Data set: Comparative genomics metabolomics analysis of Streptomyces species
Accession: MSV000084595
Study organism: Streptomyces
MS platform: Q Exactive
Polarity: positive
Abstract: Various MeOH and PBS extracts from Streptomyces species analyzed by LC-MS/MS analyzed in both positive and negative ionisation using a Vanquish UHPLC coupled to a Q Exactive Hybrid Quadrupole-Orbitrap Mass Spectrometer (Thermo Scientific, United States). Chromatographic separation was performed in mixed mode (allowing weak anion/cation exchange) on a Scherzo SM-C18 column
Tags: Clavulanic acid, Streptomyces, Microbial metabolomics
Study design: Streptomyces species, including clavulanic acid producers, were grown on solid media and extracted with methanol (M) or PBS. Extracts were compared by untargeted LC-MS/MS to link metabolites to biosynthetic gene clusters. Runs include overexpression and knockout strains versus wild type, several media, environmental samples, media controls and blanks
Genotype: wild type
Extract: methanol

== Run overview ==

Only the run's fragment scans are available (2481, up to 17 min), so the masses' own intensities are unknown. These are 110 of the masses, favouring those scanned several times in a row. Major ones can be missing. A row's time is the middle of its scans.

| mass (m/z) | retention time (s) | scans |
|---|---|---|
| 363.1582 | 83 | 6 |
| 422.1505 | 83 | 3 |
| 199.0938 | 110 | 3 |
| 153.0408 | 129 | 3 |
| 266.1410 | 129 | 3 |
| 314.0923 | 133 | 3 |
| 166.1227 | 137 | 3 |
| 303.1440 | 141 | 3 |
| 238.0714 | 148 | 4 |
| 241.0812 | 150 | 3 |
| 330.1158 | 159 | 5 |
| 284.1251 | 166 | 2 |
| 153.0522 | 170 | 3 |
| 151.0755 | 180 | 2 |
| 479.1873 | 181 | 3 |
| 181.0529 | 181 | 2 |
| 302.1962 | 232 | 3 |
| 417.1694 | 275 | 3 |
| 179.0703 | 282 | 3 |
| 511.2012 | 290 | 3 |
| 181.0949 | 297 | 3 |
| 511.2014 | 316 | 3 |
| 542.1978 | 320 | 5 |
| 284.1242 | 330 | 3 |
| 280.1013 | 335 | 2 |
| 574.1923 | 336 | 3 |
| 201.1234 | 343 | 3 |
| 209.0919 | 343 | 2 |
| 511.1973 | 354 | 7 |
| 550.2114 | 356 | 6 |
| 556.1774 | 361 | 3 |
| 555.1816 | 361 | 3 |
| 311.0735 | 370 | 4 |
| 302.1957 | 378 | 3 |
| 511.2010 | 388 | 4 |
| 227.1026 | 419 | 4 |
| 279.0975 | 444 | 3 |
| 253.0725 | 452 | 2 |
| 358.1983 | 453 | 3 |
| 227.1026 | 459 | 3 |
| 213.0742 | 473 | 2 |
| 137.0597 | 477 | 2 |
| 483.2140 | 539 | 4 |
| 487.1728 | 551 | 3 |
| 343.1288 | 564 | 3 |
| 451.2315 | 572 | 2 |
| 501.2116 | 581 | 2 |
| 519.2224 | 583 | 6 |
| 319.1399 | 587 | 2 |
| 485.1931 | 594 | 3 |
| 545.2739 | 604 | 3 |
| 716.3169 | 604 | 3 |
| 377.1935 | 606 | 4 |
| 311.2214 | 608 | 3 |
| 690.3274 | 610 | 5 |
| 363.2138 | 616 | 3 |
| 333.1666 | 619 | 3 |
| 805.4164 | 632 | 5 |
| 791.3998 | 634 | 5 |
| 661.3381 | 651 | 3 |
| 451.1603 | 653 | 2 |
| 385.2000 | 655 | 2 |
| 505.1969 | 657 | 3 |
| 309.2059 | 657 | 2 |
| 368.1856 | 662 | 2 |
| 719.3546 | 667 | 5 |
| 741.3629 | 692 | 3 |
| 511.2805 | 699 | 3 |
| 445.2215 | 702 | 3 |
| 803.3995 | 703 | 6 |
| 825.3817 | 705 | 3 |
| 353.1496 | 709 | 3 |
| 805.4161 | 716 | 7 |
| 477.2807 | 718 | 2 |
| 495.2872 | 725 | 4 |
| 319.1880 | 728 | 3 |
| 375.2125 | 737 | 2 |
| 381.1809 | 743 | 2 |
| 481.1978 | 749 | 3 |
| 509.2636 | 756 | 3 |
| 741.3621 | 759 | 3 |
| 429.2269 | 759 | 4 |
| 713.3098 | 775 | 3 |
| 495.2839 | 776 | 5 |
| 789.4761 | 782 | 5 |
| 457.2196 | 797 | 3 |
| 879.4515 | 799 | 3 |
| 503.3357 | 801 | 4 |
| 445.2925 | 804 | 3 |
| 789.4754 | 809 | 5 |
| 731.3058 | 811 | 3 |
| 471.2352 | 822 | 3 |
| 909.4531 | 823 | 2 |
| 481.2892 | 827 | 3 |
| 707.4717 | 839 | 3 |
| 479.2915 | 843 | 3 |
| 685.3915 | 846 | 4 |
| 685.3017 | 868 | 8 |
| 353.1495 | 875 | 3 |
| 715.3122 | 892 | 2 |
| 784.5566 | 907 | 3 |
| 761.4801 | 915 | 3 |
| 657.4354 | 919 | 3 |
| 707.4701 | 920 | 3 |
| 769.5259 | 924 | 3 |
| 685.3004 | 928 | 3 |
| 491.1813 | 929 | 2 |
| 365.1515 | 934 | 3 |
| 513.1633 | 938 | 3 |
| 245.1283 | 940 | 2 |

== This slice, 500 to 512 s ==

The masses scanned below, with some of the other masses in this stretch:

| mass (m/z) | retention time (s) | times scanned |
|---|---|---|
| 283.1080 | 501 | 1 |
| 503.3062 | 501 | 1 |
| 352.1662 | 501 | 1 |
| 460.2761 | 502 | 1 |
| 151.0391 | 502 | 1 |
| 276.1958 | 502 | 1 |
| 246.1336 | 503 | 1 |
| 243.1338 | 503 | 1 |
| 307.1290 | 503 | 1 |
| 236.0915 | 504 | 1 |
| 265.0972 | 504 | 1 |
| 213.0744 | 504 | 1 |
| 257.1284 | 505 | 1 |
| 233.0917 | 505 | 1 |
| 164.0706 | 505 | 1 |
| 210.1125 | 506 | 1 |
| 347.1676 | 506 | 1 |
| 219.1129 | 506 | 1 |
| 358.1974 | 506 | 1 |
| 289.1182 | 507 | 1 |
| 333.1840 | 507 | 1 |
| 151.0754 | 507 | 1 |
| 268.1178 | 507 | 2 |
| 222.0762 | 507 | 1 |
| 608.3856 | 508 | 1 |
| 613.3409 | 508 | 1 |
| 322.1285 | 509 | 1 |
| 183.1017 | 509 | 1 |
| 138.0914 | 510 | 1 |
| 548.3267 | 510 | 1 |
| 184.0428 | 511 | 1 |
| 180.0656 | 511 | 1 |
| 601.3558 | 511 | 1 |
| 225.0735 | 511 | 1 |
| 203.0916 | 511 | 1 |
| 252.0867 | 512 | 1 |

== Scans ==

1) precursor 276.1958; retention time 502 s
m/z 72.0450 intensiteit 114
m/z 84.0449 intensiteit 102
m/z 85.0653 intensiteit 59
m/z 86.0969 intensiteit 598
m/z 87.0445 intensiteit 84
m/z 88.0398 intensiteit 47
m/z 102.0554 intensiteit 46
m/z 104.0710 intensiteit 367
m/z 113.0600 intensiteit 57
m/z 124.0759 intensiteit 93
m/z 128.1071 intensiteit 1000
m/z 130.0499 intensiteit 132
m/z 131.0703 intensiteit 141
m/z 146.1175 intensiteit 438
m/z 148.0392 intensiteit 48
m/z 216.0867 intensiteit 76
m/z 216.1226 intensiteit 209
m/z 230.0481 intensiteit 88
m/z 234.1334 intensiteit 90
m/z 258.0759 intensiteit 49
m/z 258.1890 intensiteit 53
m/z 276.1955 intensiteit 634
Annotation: Ion formula C17H26NO2+; adduct and structure open.
Assigned peaks:
276.1955 C17H26NO2+ (precursor)
148.0392 C8H6NO2+ loss of C9H20
146.1175 C7H16NO2+ loss of C10H10
128.1071 C7H14NO+ loss of C10H12O
124.0759 C7H10NO+ loss of C10H16O
113.0600 C6H9O2+ loss of C11H17N
104.0710 C4H10NO2+ loss of C13H16
102.0554 C4H8NO2+ loss of C13H18
88.0398 C3H6NO2+ loss of C14H20
87.0445 C4H7O2+ loss of C13H19N
86.0969 C5H12N+ loss of C12H14O2
85.0653 C5H9O+ loss of C12H17NO
84.0449 C4H6NO+ loss of C13H20O
72.0450 C3H6NO+

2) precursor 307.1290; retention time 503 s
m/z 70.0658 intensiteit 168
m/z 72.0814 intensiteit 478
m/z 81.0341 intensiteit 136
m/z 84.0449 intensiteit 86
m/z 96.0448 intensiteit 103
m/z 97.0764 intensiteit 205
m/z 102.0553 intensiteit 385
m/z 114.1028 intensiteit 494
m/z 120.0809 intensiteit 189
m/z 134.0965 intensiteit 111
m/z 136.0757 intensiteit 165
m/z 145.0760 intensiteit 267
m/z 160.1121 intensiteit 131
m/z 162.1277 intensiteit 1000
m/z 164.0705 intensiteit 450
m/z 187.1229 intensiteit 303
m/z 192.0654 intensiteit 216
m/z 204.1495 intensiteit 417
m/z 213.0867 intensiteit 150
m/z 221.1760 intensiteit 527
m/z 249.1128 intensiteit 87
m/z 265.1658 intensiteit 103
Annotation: Ion formula C15H19N2O5+; adduct and structure open. This ion alone may not settle the call.
Assigned peaks:
249.1128 C14H17O4+ loss of CH2N2O
213.0867 C9H13N2O4+ loss of C6H6O
192.0654 C10H10NO3+ loss of C5H9NO2
187.1229 C12H15N2+ loss of C3H4O5
164.0705 C9H10NO2+ loss of C6H9NO3
162.1277 C11H16N+ loss of C4H3NO5
160.1121 C11H14N+ loss of C4H5NO5
145.0760 C9H9N2+ loss of C6H10O5
136.0757 C8H10NO+ loss of C7H9NO4
134.0965 C9H12N+ loss of C6H7NO5
120.0809 C8H10N+ loss of C7H9NO5
102.0553 C4H8NO2+
97.0764 C5H9N2+
96.0448 C5H6NO+
84.0449 C4H6NO+
81.0341 C5H5O+
72.0814 C4H10N+
70.0658 C4H8N+

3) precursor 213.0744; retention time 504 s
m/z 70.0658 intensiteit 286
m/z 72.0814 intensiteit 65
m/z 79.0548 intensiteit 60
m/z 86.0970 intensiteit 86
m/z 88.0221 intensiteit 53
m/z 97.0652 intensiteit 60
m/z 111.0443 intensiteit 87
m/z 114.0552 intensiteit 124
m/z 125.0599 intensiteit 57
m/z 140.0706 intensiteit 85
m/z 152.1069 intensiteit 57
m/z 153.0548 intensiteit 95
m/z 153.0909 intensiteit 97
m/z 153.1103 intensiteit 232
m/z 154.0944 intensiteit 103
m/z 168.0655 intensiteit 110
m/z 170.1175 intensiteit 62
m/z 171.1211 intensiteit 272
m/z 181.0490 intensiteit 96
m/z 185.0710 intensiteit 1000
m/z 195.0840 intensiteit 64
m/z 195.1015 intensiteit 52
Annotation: By mass alone: 168.0655 C8H10NO3+, 153.0548 C8H9O3+, 140.0706 C7H10NO2+, 125.0599 C7H9O2+, 111.0443 C6H7O2+, 97.0652 C6H9O+, 79.0548 C6H7+. Formula: undetermined. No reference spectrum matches.

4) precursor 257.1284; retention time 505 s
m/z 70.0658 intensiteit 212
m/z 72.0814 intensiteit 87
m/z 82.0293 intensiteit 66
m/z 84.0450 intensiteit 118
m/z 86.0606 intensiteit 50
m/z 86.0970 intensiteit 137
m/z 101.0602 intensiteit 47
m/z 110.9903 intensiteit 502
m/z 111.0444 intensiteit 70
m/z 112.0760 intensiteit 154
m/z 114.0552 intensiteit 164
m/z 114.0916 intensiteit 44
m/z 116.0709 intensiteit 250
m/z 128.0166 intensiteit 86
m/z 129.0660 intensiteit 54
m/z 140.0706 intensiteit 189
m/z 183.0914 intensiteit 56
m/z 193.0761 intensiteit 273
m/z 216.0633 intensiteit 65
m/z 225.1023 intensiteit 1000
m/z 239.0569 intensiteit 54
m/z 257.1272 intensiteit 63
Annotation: Tentative composition C15H17N2O2+.
Assigned peaks:
257.1272 C15H17N2O2+ (precursor)
225.1023 C14H13N2O+ loss of CH4O
193.0761 C13H9N2+
183.0914 C12H11N2+ loss of C3H6O2
140.0706 C7H10NO2+ loss of C8H7N
129.0660 C5H9N2O2+ loss of C10H8
116.0709 C5H10NO2+ loss of C10H7N
114.0916 C6H12NO+ loss of C9H5NO
114.0552 C5H8NO2+ loss of C10H9N
112.0760 C6H10NO+ loss of C9H7NO
111.0444 C6H7O2+ loss of C9H10N2
101.0602 C5H9O2+ loss of C10H8N2
86.0970 C5H12N+ loss of C10H5NO2
86.0606 C4H8NO+ loss of C11H9NO
84.0450 C4H6NO+ loss of C11H11NO
82.0293 C4H4NO+ loss of C11H13NO
72.0814 C4H10N+ loss of C11H7NO2
70.0658 C4H8N+ loss of C11H9NO2

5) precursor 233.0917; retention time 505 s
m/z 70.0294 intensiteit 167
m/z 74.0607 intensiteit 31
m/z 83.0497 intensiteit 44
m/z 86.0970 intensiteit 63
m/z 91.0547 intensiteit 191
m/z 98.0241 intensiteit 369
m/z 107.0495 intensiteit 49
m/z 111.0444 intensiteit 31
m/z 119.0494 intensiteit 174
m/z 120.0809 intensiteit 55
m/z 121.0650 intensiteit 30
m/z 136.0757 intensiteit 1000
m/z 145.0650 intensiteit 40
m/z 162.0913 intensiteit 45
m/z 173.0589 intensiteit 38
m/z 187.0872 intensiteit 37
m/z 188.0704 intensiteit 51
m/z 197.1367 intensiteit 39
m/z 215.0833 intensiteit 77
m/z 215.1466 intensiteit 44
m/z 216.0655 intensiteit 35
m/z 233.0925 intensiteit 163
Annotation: Likely formula C12H12N2O3 ([M+H]+, ion C12H13N2O3+).
Assigned peaks:
233.0925 C12H13N2O3+ (precursor)
188.0704 C11H10NO2+ loss of CH3NO
162.0913 C10H12NO+ loss of C2HNO2
136.0757 C8H10NO+ loss of C4H3NO2
120.0809 C8H10N+ loss of C4H3NO3
119.0494 C8H7O+ loss of C4H6N2O2
107.0495 C7H7O+ loss of C5H6N2O2
98.0241 C4H4NO2+ loss of C8H9NO
91.0547 C7H7+ loss of C5H6N2O3
83.0497 C5H7O+ loss of C7H6N2O2
70.0294 C3H4NO+ loss of C9H9NO2

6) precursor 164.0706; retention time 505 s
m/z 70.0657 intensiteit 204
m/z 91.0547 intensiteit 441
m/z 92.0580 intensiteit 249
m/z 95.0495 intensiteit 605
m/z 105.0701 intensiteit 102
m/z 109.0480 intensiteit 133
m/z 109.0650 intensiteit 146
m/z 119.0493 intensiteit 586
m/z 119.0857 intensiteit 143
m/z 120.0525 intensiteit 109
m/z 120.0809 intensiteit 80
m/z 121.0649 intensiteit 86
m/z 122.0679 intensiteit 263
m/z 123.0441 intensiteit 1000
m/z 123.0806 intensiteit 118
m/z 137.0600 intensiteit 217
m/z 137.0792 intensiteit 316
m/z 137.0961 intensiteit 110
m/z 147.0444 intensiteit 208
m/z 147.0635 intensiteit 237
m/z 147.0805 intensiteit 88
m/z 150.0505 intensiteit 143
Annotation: Ion formula C9H10NO2+; adduct and structure open.
Assigned peaks:
147.0444 C9H7O2+ loss of NH3
137.0600 C8H9O2+ loss of HCN
123.0441 C7H7O2+ loss of C2H3N
121.0649 C8H9O+ loss of HNCO
120.0809 C8H10N+ loss of CO2
119.0493 C8H7O+ loss of CH3NO
109.0650 C7H9O+ loss of C2HNO
105.0701 C8H9+ loss of CHNO2
95.0495 C6H7O+ loss of C3H3NO
91.0547 C7H7+ loss of C2H3NO2

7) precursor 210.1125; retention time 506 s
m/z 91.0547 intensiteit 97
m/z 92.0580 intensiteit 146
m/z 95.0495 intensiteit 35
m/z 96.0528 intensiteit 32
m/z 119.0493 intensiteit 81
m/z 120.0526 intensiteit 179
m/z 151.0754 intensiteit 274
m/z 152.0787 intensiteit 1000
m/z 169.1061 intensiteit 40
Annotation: Ion formula C11H16NO3+; adduct and structure open. Some main peaks are unassigned, so the spectrum may be mixed.

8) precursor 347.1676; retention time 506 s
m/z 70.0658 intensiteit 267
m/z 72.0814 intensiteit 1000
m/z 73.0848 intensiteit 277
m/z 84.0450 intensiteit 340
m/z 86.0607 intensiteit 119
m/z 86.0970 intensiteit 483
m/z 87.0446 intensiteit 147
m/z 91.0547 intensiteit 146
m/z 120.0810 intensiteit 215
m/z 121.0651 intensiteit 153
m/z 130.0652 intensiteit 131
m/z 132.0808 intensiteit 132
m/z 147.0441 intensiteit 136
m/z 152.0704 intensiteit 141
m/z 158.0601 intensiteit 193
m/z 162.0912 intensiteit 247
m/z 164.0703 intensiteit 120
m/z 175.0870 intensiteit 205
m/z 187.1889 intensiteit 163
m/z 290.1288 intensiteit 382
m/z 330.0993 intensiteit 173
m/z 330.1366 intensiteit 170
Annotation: By mass alone: 162.0912 C10H12NO+, 152.0704 C8H10NO2+, 132.0808 C9H10N+, 130.0652 C9H8N+, 121.0651 C8H9O+, 120.0810 C8H10N+, 91.0547 C7H7+, 87.0446 C4H7O2+, 86.0970 C5H12N+, 86.0607 C4H8NO+, 84.0450 C4H6NO+. Formula: undetermined. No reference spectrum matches.

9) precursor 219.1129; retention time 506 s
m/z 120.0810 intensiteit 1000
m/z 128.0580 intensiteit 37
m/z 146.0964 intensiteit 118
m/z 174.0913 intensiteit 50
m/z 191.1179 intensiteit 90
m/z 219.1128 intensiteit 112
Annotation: Ion formula C12H15N2O2+; adduct and structure open. Class: Carboxylic acids and derivatives.
Chance of each structure for C12H14N2O2 [M+H]+:
Cyclo(L-Phe-Ala), CC1NC(=O)C(Cc2ccccc2)NC1=O (0.46)
something else (0.54)
Assigned peaks:
219.1128 C12H15N2O2+ (precursor)
191.1179 C11H15N2O+ loss of CO
174.0913 C11H12NO+ loss of CH3NO
146.0964 C10H12N+ loss of C2H3NO2
120.0810 C8H10N+ loss of C4H5NO2

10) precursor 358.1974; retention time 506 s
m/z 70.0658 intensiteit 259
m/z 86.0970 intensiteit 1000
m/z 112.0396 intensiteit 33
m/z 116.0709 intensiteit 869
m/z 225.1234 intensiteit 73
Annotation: Likely formula C16H27N3O6 ([M+H]+, ion C16H28N3O6+). Class: Carboxylic acids and derivatives.
Chance of each structure for C16H27N3O6 [M+H]+:
CCC(C)C(NC(=O)C(CO)NC(C)=O)C(=O)N1CCCC1C(=O)O (in silico) (0.12)
something else (0.88)
Assigned peaks:
225.1234 C11H17N2O3+ loss of C5H11NO3
116.0709 C5H10NO2+
86.0970 C5H12N+
70.0658 C4H8N+

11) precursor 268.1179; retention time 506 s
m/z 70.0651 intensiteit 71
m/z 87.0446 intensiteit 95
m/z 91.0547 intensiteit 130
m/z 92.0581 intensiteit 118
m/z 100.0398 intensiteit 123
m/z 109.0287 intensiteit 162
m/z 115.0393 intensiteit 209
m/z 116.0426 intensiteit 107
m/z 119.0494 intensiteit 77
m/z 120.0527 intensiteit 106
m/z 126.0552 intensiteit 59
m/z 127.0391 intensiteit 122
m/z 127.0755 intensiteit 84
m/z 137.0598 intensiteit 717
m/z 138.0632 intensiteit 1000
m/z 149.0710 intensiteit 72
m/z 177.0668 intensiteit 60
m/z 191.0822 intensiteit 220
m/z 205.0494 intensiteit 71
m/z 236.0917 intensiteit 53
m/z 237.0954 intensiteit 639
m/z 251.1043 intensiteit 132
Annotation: Likely formula C13H17NO5 ([M+H]+, ion C13H18NO5+). Some main peaks are unassigned, so the spectrum may be mixed.

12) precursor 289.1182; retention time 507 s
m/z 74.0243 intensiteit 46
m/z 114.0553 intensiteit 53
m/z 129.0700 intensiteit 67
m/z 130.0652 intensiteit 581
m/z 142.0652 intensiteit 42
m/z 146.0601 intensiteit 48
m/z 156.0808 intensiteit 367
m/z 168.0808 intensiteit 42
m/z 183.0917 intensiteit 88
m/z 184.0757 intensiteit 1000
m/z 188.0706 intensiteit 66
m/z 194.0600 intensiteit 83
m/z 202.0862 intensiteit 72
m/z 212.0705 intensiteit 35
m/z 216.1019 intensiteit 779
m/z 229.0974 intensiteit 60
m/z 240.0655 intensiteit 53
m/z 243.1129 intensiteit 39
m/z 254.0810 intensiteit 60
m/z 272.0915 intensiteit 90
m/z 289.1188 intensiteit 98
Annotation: Formula only (level 4): C15H16N2O4, [M+H]+.
Assigned peaks:
289.1188 C15H17N2O4+ (precursor)
272.0915 C15H14NO4+ loss of NH3
254.0810 C15H12NO3+ loss of H2O + NH3
240.0655 C14H10NO3+
229.0974 C13H13N2O2+ loss of C2H4O2
216.1019 C13H14NO2+ loss of C2H3NO2
202.0862 C12H12NO2+ loss of C3H5NO2
194.0600 C13H8NO+
188.0706 C11H10NO2+ loss of C4H7NO2
184.0757 C12H10NO+ loss of C3H7NO3
183.0917 C12H11N2+ loss of C3H6O4
168.0808 C12H10N+ loss of C3H7NO4
156.0808 C11H10N+ loss of C4H7NO4
146.0601 C9H8NO+ loss of C6H9NO3
142.0652 C10H8N+ loss of C5H9NO4
130.0652 C9H8N+ loss of C6H9NO4
129.0700 C10H9+ loss of C5H8N2O4
114.0553 C5H8NO2+ loss of C10H9NO2
74.0243 C2H4NO2+

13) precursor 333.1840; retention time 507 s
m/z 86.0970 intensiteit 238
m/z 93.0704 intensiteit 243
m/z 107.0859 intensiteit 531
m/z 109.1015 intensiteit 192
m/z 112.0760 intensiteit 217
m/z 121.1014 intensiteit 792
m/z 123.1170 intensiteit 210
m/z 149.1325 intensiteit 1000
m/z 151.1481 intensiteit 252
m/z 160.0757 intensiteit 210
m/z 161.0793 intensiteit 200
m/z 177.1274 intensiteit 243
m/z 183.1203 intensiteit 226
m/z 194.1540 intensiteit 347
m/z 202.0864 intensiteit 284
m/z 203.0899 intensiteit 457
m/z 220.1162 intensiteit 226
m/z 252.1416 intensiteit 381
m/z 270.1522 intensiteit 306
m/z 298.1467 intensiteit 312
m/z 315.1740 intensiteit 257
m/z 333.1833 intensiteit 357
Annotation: Likely formula C15H28N2O4S ([M+H]+, ion C15H29N2O4S+). Class: Carboxylic acids and derivatives.
Assigned peaks:
333.1833 C15H29N2O4S+ (precursor)
315.1740 C15H27N2O3S+ loss of H2O
298.1467 C15H24NO3S+ loss of H2O + NH3
270.1522 C14H24NO2S+ loss of CH5NO2
252.1416 C14H22NOS+
220.1162 C13H18NS+
203.0899 C13H15S+
194.1540 C12H20NO+ loss of C3H9NO3S
183.1203 C11H19S+ loss of C4H10N2O4
177.1274 C12H17O+
160.0757 C10H10NO+
151.1481 C11H19+ loss of C4H10N2O4S
149.1325 C11H17+ loss of C4H12N2O4S
123.1170 C9H15+
121.1014 C9H13+
112.0760 C6H10NO+
109.1015 C8H13+
107.0859 C8H11+
93.0704 C7H9+
86.0970 C5H12N+

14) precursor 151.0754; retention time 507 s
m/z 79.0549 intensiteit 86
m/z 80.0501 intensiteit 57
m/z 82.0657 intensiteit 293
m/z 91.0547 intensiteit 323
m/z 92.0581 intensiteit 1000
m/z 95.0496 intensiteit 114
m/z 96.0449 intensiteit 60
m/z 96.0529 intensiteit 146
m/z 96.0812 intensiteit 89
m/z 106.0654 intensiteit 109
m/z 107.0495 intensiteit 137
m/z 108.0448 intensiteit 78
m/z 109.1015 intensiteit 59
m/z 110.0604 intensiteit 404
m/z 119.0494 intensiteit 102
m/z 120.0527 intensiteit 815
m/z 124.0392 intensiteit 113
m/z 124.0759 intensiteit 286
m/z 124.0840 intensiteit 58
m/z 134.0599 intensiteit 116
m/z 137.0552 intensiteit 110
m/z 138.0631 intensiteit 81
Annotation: Likely formula C9H10O2 ([M+H]+, ion C9H11O2+). Some main peaks are unassigned, so the spectrum may be mixed.

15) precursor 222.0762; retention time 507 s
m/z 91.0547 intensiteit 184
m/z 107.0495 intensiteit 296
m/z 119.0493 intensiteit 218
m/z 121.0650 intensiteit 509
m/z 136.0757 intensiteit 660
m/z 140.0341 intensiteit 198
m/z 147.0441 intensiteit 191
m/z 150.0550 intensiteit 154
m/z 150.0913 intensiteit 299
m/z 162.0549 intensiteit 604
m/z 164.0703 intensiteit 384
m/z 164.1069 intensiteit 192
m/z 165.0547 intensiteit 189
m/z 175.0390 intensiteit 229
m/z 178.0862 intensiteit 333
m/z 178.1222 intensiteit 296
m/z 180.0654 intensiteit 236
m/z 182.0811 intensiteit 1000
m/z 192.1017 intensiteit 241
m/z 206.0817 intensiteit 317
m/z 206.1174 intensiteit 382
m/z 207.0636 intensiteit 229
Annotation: Likely formula C11H11NO4 ([M+H]+, ion C11H12NO4+).
Chance of each structure for C11H11NO4 [M+H]+:
benzyl N-[(3S)-2-oxooxetan-3-yl]carbamate, O=C(NC1COC1=O)OCc1ccccc1 (0.11)
something else (0.89)
Assigned peaks:
180.0654 C9H10NO3+ loss of C2H2O
178.0862 C10H12NO2+ loss of CO2
175.0390 C10H7O3+ loss of CH5NO
165.0547 C9H9O3+ loss of C2H3NO
164.0703 C9H10NO2+ loss of C2H2O2
162.0549 C9H8NO2+ loss of C2H4O2
150.0913 C9H12NO+ loss of C2O3
150.0550 C8H8NO2+ loss of C3H4O2
147.0441 C9H7O2+ loss of C2H5NO2
140.0341 C6H6NO3+ loss of C5H6O
136.0757 C8H10NO+ loss of C3H2O3
121.0650 C8H9O+ loss of C3H3NO3
119.0493 C8H7O+ loss of C3H5NO3
107.0495 C7H7O+ loss of C4H5NO3
91.0547 C7H7+ loss of C4H5NO4

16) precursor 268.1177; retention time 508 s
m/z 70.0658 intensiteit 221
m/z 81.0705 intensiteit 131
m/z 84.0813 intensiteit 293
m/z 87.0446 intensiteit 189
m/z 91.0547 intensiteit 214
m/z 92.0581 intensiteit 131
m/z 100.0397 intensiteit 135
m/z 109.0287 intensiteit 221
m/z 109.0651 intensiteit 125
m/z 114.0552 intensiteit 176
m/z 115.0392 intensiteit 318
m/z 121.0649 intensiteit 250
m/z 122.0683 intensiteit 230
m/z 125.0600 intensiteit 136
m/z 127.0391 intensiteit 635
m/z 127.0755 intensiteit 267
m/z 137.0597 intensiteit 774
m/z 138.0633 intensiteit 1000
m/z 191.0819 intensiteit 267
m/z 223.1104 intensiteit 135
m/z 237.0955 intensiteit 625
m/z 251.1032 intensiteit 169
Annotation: Likely formula C13H17NO5 ([M+H]+, ion C13H18NO5+).
Assigned peaks:
137.0597 C8H9O2+ loss of C5H9NO3
127.0755 C7H11O2+ loss of C6H7NO3
127.0391 C6H7O3+ loss of C7H11NO2
125.0600 C7H9O2+ loss of C6H9NO3
121.0649 C8H9O+ loss of C5H9NO4
115.0392 C5H7O3+ loss of C8H11NO2
114.0552 C5H8NO2+ loss of C8H10O3
109.0651 C7H9O+ loss of C6H9NO4
109.0287 C6H5O2+ loss of C7H13NO3
100.0397 C4H6NO2+ loss of C9H12O3
91.0547 C7H7+ loss of C6H11NO5
87.0446 C4H7O2+ loss of C9H11NO3
84.0813 C5H10N+ loss of C8H8O5
81.0705 C6H9+ loss of C7H9NO5
70.0658 C4H8N+ loss of C9H10O5

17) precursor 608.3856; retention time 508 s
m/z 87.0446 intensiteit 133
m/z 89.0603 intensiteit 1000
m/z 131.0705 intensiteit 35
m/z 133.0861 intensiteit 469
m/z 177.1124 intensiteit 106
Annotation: C26H54O14, [M+NH4]+: HO-PEG13-OH or an isomer (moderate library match). OCCOCCOCCOCCOCCOCCOCCOCCOCCOCCOCCOCCOCCO.
Assigned peaks:
177.1124 C8H17O4+
133.0861 C6H13O3+
89.0603 C4H9O2+
87.0446 C4H7O2+

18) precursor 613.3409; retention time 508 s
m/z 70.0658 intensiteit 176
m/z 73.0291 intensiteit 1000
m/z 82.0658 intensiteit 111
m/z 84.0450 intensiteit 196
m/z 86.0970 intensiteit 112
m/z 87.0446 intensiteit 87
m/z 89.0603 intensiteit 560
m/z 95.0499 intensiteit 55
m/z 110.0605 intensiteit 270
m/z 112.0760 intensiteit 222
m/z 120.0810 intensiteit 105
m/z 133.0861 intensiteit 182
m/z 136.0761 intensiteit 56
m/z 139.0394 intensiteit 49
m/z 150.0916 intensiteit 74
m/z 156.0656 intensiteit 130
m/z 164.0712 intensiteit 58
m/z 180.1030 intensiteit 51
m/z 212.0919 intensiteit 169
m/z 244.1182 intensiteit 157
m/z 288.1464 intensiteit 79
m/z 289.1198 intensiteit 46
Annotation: Comes out with scan 17, and the two masses fit one molecule, C26H54O14, as [M+NH4]+ there and [M+Na]+ here. From this scan alone: By mass alone: 156.0656 C7H10NO3+, 150.0916 C9H12NO+, 136.0761 C8H10NO+, 133.0861 C6H13O3+, 120.0810 C8H10N+, 112.0760 C6H10NO+, 110.0605 C6H8NO+, 89.0603 C4H9O2+, 87.0446 C4H7O2+, 86.0970 C5H12N+, 84.0450 C4H6NO+. Formula: undetermined. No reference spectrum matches.

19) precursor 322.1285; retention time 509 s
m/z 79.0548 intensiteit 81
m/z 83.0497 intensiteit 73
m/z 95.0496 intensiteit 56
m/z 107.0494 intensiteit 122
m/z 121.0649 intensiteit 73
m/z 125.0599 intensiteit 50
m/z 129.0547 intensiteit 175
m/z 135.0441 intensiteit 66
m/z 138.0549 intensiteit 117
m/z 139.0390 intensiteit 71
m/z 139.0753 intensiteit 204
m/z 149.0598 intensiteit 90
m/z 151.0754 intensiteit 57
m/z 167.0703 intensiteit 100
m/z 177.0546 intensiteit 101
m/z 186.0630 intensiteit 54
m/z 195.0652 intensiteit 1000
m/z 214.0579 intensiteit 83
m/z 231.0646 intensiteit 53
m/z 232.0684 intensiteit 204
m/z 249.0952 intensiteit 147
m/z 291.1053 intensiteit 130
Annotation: Likely formula C16H19NO6 ([M+H]+, ion C16H20NO6+).
Assigned peaks:
231.0646 C13H11O4+ loss of C3H9NO2
195.0652 C10H11O4+ loss of C6H9NO2
177.0546 C10H9O3+ loss of C6H11NO3
167.0703 C9H11O3+ loss of C7H9NO3
151.0754 C9H11O2+ loss of C7H9NO4
149.0598 C9H9O2+ loss of C7H11NO4
139.0753 C8H11O2+ loss of C8H9NO4
139.0390 C7H7O3+ loss of C9H13NO3
138.0549 C7H8NO2+ loss of C9H12O4
135.0441 C8H7O2+ loss of C8H13NO4
129.0547 C6H9O3+ loss of C10H11NO3
125.0599 C7H9O2+ loss of C9H11NO4
121.0649 C8H9O+
107.0494 C7H7O+
95.0496 C6H7O+
83.0497 C5H7O+
79.0548 C6H7+

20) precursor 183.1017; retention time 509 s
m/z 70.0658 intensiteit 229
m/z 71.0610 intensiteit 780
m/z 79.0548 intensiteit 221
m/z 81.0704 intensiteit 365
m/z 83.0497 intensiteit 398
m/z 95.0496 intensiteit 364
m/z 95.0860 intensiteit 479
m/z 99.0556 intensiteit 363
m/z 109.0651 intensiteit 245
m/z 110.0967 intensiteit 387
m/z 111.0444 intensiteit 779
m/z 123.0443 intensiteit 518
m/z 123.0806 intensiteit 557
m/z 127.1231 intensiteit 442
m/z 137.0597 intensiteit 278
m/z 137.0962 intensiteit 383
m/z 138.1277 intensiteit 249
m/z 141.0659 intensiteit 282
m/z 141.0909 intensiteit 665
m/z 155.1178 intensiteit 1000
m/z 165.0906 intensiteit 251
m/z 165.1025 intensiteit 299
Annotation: Neutral losses: C2H2O to 141.0909, CH2O2 to 137.0962, C2H6O to 137.0597, C2H4O2 to 123.0806. By mass alone: 141.0909 C8H13O2+, 141.0659 C6H9N2O2+, 137.0962 C9H13O+, 123.0806 C8H11O+, 123.0443 C7H7O2+, 111.0444 C6H7O2+, 110.0967 C7H12N+, 109.0651 C7H9O+, 95.0860 C7H11+, 95.0496 C6H7O+, 83.0497 C5H7O+, 81.0704 C6H9+, 79.0548 C6H7+. Formula: undetermined. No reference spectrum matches.

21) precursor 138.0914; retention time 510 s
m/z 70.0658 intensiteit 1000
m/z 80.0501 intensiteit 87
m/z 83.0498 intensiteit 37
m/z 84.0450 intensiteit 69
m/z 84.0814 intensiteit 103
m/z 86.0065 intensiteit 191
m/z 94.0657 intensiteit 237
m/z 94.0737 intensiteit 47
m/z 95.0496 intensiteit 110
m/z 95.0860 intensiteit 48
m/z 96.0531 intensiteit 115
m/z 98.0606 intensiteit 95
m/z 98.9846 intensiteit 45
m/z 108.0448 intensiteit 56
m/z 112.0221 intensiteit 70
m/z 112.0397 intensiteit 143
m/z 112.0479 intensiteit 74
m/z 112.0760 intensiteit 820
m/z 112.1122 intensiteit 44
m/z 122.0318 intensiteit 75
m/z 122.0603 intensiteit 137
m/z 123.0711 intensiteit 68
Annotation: Likely formula C8H11NO ([M+H]+, ion C8H12NO+).
Assigned peaks:
122.0603 C7H8NO+ loss of CH4
112.0760 C6H10NO+ loss of C2H2
108.0448 C6H6NO+ loss of C2H6
98.0606 C5H8NO+ loss of C3H4
95.0860 C7H11+ loss of HNCO
95.0496 C6H7O+ loss of C2H5N
94.0657 C6H8N+ loss of C2H4O
84.0814 C5H10N+ loss of C3H2O
84.0450 C4H6NO+ loss of C4H6
80.0501 C5H6N+ loss of C3H6O
70.0658 C4H8N+ loss of C4H4O

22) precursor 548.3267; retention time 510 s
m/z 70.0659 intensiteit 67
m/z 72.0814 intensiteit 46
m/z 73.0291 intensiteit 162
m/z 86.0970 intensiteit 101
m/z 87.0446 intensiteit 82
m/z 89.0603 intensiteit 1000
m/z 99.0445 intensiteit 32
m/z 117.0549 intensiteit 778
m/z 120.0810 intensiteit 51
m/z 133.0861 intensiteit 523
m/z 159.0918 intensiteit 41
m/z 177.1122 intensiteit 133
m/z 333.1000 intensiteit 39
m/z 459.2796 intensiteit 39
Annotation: Likely COC(=O)COCCOCCOCCOCCOCCOCCOCCOCCOCCOCCO (C23H46O13, [M+NH4]+).
Chance of each structure for C23H46O13 [M+NH4]+:
COC(=O)COCCOCCOCCOCCOCCOCCOCCOCCOCCOCCO (0.71)
O=C(O)CCOCCOCCOCCOCCOCCOCCOCCOCCOCCOCCO (0.04)
something else (0.25)
Assigned peaks:
177.1122 C8H17O4+
133.0861 C6H13O3+
117.0549 C5H9O3+
89.0603 C4H9O2+
87.0446 C4H7O2+
73.0291 C3H5O2+

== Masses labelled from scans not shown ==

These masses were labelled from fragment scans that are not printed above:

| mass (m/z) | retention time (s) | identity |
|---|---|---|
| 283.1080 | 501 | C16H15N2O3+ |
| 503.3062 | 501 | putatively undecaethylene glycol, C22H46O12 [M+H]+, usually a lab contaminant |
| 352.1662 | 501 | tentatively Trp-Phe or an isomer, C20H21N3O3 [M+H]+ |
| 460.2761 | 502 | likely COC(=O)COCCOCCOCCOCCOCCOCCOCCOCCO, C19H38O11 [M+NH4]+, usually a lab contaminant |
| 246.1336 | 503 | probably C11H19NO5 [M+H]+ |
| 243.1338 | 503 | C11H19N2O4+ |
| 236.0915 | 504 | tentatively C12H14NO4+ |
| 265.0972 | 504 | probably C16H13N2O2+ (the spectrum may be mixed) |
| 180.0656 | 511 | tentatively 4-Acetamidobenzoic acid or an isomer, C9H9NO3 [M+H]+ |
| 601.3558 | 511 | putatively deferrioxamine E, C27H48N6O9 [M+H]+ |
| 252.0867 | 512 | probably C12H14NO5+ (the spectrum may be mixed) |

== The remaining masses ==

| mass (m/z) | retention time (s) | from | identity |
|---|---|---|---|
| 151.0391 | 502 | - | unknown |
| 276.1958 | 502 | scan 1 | C17H26NO2+ |
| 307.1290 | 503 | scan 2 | probably C15H19N2O5+ |
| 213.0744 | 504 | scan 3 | unknown |
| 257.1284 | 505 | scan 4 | tentatively C15H17N2O2+ |
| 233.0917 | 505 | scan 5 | probably C12H12N2O3 [M+H]+ |
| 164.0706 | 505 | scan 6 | C9H10NO2+ |
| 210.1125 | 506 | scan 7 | probably C11H16NO3+ (the spectrum may be mixed) |
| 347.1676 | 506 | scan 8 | unknown |
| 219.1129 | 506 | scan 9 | C12H15N2O2+ |
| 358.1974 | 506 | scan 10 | probably C16H27N3O6 [M+H]+ |
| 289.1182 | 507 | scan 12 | probably C15H16N2O4 [M+H]+ |
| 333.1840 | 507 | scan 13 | probably C15H28N2O4S [M+H]+ |
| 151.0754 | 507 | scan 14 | probably C9H10O2 [M+H]+ (the spectrum may be mixed) |
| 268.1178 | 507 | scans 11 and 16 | probably C13H17NO5 [M+H]+ (the spectrum may be mixed) |
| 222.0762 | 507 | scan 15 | probably C11H11NO4 [M+H]+ |
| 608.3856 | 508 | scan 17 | tentatively HO-PEG13-OH or an isomer, C26H54O14 [M+NH4]+, usually a lab contaminant |
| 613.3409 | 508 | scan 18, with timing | probably [M+Na]+ of the molecule that gives 608.3856 (tentatively HO-PEG13-OH or an isomer), usually a lab contaminant |
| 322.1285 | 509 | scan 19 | probably C16H19NO6 [M+H]+ |
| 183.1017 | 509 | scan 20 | unknown |
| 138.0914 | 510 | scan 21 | probably C8H11NO [M+H]+ |
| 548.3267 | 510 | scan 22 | likely COC(=O)COCCOCCOCCOCCOCCOCCOCCOCCOCCOCCO, C23H46O13 [M+NH4]+, usually a lab contaminant |
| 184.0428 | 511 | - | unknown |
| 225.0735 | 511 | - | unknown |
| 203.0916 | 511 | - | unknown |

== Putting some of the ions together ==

- At 508 s, 2 masses probably come from one molecule, tentatively HO-PEG13-OH or an isomer (C26H54O14), usually a lab contaminant: 608.3856 [M+NH4]+ and 613.3409 [M+Na]+.